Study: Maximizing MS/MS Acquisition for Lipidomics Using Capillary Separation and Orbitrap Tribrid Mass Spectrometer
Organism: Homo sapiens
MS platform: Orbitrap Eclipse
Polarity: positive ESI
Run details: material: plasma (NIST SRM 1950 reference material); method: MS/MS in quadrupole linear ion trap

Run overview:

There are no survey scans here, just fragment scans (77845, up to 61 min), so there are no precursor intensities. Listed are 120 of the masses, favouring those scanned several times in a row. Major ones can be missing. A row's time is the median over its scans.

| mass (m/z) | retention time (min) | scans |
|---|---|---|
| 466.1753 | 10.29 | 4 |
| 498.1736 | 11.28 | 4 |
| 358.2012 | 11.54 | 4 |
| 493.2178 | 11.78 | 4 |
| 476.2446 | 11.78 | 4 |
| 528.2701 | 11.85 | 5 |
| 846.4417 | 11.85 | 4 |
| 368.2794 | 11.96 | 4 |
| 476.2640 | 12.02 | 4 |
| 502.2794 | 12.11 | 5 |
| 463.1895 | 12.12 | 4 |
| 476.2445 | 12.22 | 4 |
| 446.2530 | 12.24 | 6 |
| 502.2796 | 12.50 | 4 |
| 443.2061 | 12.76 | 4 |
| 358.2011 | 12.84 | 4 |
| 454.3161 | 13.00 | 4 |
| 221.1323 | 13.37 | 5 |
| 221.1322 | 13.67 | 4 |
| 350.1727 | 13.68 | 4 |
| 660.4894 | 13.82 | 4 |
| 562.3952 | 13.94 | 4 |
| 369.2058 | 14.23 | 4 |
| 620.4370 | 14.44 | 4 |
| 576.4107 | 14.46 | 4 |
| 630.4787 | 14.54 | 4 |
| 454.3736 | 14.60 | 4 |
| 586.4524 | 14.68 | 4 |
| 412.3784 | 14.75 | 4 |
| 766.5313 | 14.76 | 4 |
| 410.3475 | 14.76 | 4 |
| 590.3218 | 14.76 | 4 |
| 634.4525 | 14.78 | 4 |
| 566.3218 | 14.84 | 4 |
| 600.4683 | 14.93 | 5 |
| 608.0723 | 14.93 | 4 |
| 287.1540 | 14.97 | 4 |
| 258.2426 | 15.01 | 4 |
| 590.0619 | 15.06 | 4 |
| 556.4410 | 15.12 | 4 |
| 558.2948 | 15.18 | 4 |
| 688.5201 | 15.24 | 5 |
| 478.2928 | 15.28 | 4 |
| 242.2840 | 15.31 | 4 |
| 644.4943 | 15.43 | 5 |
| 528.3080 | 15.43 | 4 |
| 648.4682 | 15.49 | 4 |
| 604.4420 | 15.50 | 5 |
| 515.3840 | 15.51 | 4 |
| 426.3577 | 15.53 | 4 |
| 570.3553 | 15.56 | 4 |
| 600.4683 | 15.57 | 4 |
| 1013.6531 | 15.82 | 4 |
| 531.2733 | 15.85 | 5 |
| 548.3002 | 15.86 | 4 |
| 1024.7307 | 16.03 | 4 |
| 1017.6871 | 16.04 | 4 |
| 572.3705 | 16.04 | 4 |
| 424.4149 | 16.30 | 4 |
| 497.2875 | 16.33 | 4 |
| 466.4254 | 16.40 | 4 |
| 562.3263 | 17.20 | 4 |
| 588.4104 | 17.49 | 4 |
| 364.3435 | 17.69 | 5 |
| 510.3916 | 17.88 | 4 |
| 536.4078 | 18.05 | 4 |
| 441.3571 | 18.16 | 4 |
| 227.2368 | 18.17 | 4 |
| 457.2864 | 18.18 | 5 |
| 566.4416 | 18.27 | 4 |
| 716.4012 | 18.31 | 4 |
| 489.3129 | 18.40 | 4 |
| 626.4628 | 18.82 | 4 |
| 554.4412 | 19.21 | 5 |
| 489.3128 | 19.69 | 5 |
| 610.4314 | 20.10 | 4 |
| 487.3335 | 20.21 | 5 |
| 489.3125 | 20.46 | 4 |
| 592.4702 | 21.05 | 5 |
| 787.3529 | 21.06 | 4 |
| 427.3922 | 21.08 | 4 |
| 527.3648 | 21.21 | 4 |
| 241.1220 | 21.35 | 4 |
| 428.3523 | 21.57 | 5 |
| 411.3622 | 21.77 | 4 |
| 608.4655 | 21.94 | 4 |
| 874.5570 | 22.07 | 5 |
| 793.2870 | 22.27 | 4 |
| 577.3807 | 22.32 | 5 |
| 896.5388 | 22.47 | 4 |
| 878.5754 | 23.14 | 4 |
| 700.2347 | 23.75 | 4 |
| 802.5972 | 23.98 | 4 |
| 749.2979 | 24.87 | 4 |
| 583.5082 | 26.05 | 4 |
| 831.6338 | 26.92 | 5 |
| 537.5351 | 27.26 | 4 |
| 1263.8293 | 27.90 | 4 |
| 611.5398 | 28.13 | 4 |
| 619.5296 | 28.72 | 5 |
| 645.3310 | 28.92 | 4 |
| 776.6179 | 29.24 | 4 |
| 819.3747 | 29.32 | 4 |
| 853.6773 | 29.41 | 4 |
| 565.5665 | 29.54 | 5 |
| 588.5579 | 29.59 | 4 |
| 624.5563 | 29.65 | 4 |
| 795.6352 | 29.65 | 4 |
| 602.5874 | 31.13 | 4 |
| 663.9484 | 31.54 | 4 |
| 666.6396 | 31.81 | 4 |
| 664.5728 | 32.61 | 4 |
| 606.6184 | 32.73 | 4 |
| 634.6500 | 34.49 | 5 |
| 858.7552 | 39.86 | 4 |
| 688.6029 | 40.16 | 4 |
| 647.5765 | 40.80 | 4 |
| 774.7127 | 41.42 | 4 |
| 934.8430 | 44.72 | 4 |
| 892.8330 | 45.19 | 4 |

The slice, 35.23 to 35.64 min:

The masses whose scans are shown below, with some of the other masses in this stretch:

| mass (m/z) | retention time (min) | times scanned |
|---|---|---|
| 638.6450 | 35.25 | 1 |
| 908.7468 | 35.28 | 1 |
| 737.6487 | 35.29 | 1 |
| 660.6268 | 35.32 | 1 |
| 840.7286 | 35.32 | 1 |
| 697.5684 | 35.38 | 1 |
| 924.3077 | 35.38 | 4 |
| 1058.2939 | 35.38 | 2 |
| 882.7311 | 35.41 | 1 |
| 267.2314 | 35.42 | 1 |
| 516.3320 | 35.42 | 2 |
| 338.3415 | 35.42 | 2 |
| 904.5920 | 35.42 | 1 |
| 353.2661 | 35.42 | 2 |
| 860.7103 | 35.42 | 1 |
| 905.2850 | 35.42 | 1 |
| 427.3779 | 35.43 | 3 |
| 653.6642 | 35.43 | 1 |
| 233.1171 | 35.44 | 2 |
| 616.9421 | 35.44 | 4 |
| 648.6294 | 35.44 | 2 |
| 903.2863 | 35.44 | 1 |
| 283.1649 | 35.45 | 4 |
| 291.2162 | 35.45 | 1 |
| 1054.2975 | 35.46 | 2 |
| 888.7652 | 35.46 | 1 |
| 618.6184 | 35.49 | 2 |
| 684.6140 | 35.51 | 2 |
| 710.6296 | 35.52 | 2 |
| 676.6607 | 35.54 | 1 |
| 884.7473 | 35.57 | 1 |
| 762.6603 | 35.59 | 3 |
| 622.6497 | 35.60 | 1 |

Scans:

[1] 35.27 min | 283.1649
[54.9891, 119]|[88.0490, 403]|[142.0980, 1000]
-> Best ion formula, uncertain: C14H23N2O4+. A better scan would help confirm this.
Chance of each structure for C7H11NO2 [2M+H]+: 1-morpholin-4-ylprop-2-en-1-one, C=CC(=O)N1CCOCC1 (0.24); none of these (0.76)

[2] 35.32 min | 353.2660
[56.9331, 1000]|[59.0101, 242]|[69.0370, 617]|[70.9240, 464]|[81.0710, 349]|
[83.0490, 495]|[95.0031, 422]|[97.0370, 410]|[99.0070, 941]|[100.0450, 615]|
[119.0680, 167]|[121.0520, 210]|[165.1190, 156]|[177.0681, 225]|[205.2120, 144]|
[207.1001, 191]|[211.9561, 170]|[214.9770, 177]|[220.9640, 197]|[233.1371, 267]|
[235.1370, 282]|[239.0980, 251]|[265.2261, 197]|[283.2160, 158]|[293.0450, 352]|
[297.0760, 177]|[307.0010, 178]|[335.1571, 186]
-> No formula scored well. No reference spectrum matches.

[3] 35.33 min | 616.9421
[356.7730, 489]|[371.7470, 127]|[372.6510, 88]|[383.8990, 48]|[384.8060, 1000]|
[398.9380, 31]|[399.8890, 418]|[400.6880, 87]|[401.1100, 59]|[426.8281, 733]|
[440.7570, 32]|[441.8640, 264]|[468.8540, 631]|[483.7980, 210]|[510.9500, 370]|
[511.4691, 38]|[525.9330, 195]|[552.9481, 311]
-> Reads as inorganic or metal-containing ion.

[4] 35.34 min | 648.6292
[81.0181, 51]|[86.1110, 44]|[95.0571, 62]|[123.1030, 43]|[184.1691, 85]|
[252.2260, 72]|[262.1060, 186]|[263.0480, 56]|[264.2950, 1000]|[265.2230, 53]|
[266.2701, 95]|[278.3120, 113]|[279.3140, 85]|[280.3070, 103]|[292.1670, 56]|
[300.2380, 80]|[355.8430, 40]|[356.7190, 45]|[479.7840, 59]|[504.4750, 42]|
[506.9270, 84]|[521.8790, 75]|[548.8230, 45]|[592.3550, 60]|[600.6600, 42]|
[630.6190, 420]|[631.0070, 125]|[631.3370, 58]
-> Best ion formula, uncertain: C42H82NO3+. Much of the strong signal is not assigned to this ion.

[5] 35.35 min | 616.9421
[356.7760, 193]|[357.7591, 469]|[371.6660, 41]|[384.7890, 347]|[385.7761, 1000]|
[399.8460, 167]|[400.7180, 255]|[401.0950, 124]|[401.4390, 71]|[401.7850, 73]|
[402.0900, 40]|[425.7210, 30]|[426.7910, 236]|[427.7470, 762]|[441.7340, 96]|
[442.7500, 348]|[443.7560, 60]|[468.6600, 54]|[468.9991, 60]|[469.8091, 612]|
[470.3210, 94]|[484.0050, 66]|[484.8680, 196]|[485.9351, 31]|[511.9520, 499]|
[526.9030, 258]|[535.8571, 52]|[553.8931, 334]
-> Reads as inorganic or metal-containing ion.

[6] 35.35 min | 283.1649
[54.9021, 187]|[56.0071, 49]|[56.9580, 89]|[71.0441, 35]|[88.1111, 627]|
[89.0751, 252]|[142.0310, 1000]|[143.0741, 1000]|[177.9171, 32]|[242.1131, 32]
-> Best ion formula, uncertain: C14H23N2O4+. A better scan would help confirm this.

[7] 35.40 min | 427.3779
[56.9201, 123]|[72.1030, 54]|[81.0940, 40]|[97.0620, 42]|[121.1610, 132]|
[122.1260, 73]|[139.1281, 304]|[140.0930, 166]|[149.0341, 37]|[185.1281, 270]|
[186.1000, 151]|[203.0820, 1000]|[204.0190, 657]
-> Best ion formula, uncertain: C26H51O4+. A better scan would help confirm this. Much of the strong signal is not assigned to this ion.

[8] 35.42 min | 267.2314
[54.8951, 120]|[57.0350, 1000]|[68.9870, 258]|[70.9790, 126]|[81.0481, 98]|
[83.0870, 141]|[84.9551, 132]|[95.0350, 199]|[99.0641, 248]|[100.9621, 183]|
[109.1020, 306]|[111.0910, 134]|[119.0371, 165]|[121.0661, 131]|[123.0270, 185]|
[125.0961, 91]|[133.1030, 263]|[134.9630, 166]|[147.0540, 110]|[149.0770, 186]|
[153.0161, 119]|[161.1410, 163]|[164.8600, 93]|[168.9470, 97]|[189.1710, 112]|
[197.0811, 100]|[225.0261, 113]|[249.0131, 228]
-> No formula scored well. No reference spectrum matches.

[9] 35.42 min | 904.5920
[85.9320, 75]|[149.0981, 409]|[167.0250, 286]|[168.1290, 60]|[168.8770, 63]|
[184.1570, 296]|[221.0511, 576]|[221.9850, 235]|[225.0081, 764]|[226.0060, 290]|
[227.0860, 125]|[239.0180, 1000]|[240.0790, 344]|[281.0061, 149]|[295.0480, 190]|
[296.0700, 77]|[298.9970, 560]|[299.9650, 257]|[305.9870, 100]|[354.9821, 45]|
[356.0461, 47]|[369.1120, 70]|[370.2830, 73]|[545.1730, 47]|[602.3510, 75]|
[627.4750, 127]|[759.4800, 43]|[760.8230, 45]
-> A weak lead: PI 38:4, C47H83O13P, [M+NH4]+.

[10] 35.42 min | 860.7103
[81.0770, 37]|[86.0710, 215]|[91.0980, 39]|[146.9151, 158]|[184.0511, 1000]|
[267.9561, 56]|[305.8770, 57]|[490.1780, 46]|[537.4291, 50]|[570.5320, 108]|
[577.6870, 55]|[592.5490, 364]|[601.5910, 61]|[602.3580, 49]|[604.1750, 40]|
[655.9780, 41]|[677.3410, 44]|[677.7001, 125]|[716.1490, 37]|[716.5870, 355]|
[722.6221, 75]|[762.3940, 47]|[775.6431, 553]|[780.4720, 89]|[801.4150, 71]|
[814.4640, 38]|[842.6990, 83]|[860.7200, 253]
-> Best ion formula, uncertain: C49H99NO8P+.
Fragment ions: 601.5910 = C41H77O2+; 842.6990 = C49H97NO7P+ loss of H2O

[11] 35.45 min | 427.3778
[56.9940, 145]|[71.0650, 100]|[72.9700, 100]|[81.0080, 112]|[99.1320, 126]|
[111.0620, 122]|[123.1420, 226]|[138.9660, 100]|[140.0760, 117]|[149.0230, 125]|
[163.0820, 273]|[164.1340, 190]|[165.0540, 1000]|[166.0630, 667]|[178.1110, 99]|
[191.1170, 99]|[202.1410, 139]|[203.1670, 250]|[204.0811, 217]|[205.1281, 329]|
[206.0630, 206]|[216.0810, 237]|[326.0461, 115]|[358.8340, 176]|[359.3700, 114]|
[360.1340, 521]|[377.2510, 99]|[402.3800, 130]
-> Best ion formula, uncertain: C26H51O4+. Much of the strong signal is not assigned to this ion.

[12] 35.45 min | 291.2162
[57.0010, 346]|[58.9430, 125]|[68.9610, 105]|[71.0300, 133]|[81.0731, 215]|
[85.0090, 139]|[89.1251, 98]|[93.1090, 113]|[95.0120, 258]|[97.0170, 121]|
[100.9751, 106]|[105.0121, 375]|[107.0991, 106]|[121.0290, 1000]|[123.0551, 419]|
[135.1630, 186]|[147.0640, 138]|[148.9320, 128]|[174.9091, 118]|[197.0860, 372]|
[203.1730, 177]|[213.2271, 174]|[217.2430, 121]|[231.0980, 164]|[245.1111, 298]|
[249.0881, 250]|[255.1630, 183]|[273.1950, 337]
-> No formula scored well. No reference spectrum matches.

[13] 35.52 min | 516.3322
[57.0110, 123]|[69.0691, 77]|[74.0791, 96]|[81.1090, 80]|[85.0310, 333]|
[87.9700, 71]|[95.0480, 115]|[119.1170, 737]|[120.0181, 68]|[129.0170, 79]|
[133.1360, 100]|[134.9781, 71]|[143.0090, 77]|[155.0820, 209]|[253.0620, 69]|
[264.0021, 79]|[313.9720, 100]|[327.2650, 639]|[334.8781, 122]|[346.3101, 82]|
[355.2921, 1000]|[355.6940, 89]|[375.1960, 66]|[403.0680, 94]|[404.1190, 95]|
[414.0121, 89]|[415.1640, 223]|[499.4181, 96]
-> No formula scored well. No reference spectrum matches.

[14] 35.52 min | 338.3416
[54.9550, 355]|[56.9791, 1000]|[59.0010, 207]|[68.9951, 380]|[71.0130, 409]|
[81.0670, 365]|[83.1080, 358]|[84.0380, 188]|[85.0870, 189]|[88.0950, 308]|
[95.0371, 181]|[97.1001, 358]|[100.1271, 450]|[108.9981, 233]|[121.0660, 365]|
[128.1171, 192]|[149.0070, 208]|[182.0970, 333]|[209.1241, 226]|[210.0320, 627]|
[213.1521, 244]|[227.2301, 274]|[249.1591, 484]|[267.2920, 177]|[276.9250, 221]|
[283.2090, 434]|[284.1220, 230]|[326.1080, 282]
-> No formula scored well. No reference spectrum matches.

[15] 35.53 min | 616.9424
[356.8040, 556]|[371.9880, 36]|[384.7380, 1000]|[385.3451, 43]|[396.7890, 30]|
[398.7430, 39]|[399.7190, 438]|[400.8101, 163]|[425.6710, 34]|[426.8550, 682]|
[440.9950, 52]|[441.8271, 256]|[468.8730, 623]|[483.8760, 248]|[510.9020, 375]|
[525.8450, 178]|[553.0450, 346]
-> Reads as inorganic or metal-containing ion.

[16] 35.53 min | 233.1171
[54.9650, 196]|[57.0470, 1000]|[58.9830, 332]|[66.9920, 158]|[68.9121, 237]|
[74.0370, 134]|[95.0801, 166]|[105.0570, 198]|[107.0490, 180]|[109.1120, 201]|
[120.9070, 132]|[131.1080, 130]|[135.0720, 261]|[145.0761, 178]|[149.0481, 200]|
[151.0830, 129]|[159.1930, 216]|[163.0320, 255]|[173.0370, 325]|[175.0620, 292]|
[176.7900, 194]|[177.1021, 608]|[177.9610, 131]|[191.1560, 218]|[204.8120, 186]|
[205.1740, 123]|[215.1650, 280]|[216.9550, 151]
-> No formula scored well. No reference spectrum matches.

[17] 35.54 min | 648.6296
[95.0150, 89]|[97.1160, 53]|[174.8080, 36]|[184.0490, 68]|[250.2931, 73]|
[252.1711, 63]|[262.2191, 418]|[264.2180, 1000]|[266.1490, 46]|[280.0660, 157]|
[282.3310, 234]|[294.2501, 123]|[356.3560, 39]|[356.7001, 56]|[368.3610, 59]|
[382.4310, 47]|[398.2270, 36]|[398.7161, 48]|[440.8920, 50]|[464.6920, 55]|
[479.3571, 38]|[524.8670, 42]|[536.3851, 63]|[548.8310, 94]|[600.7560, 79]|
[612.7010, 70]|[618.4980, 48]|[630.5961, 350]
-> Best ion formula, uncertain: C42H82NO3+. A better scan would help confirm this.

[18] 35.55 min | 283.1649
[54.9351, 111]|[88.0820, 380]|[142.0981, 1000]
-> Best ion formula, uncertain: C14H23N2O4+. A better scan would help confirm this.
Chance of each structure for C7H11NO2 [2M+H]+: 1-morpholin-4-ylprop-2-en-1-one, C=CC(=O)N1CCOCC1 (0.24); none of these (0.76)

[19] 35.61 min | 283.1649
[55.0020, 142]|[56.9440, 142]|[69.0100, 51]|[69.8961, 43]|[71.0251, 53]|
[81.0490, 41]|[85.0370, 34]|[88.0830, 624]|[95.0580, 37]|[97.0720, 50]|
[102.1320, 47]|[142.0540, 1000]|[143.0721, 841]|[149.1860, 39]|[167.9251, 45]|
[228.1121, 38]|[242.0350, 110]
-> Best ion formula, uncertain: C14H23N2O4+. A better scan would help confirm this. Much of the strong signal is not assigned to this ion.

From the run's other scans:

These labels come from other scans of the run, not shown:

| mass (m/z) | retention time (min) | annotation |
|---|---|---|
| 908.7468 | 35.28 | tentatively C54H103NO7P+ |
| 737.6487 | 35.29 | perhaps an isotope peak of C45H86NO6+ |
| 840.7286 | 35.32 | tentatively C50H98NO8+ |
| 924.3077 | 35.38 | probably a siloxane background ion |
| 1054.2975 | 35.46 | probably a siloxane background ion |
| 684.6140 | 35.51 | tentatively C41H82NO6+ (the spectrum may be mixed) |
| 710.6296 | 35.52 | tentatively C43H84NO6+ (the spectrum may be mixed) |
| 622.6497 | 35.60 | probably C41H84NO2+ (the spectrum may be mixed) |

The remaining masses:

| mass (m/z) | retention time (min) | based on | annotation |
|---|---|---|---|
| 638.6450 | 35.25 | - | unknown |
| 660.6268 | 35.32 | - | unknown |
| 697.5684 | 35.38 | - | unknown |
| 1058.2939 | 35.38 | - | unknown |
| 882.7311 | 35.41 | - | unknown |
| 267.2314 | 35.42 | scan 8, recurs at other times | unknown (perhaps background, or a peak's tail) |
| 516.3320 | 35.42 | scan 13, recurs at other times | unknown (perhaps background, or a peak's tail) |
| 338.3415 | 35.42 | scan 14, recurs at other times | unknown (perhaps background, or a peak's tail) |
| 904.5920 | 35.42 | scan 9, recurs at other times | tentatively PI 38:4, C47H83O13P [M+NH4]+ (perhaps background, or a peak's tail) |
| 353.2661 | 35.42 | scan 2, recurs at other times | unknown (perhaps background, or a peak's tail) |
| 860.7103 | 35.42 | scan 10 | tentatively C49H99NO8P+ |
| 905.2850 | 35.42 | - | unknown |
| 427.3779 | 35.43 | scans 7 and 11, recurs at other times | tentatively C26H51O4+ (the spectrum may be mixed) (perhaps background, or a peak's tail) |
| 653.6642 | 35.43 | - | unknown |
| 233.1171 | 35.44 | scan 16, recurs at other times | unknown (perhaps background, or a peak's tail) |
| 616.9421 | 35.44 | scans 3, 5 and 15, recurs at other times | probably an inorganic or metal-containing ion (perhaps background, or a peak's tail) |
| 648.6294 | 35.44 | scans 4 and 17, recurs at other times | tentatively C42H82NO3+ (the spectrum may be mixed) (perhaps background, or a peak's tail) |
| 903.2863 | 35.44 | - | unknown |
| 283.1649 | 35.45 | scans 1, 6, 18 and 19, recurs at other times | tentatively C14H23N2O4+ (perhaps background, or a peak's tail) |
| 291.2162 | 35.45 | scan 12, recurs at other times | unknown (perhaps background, or a peak's tail) |
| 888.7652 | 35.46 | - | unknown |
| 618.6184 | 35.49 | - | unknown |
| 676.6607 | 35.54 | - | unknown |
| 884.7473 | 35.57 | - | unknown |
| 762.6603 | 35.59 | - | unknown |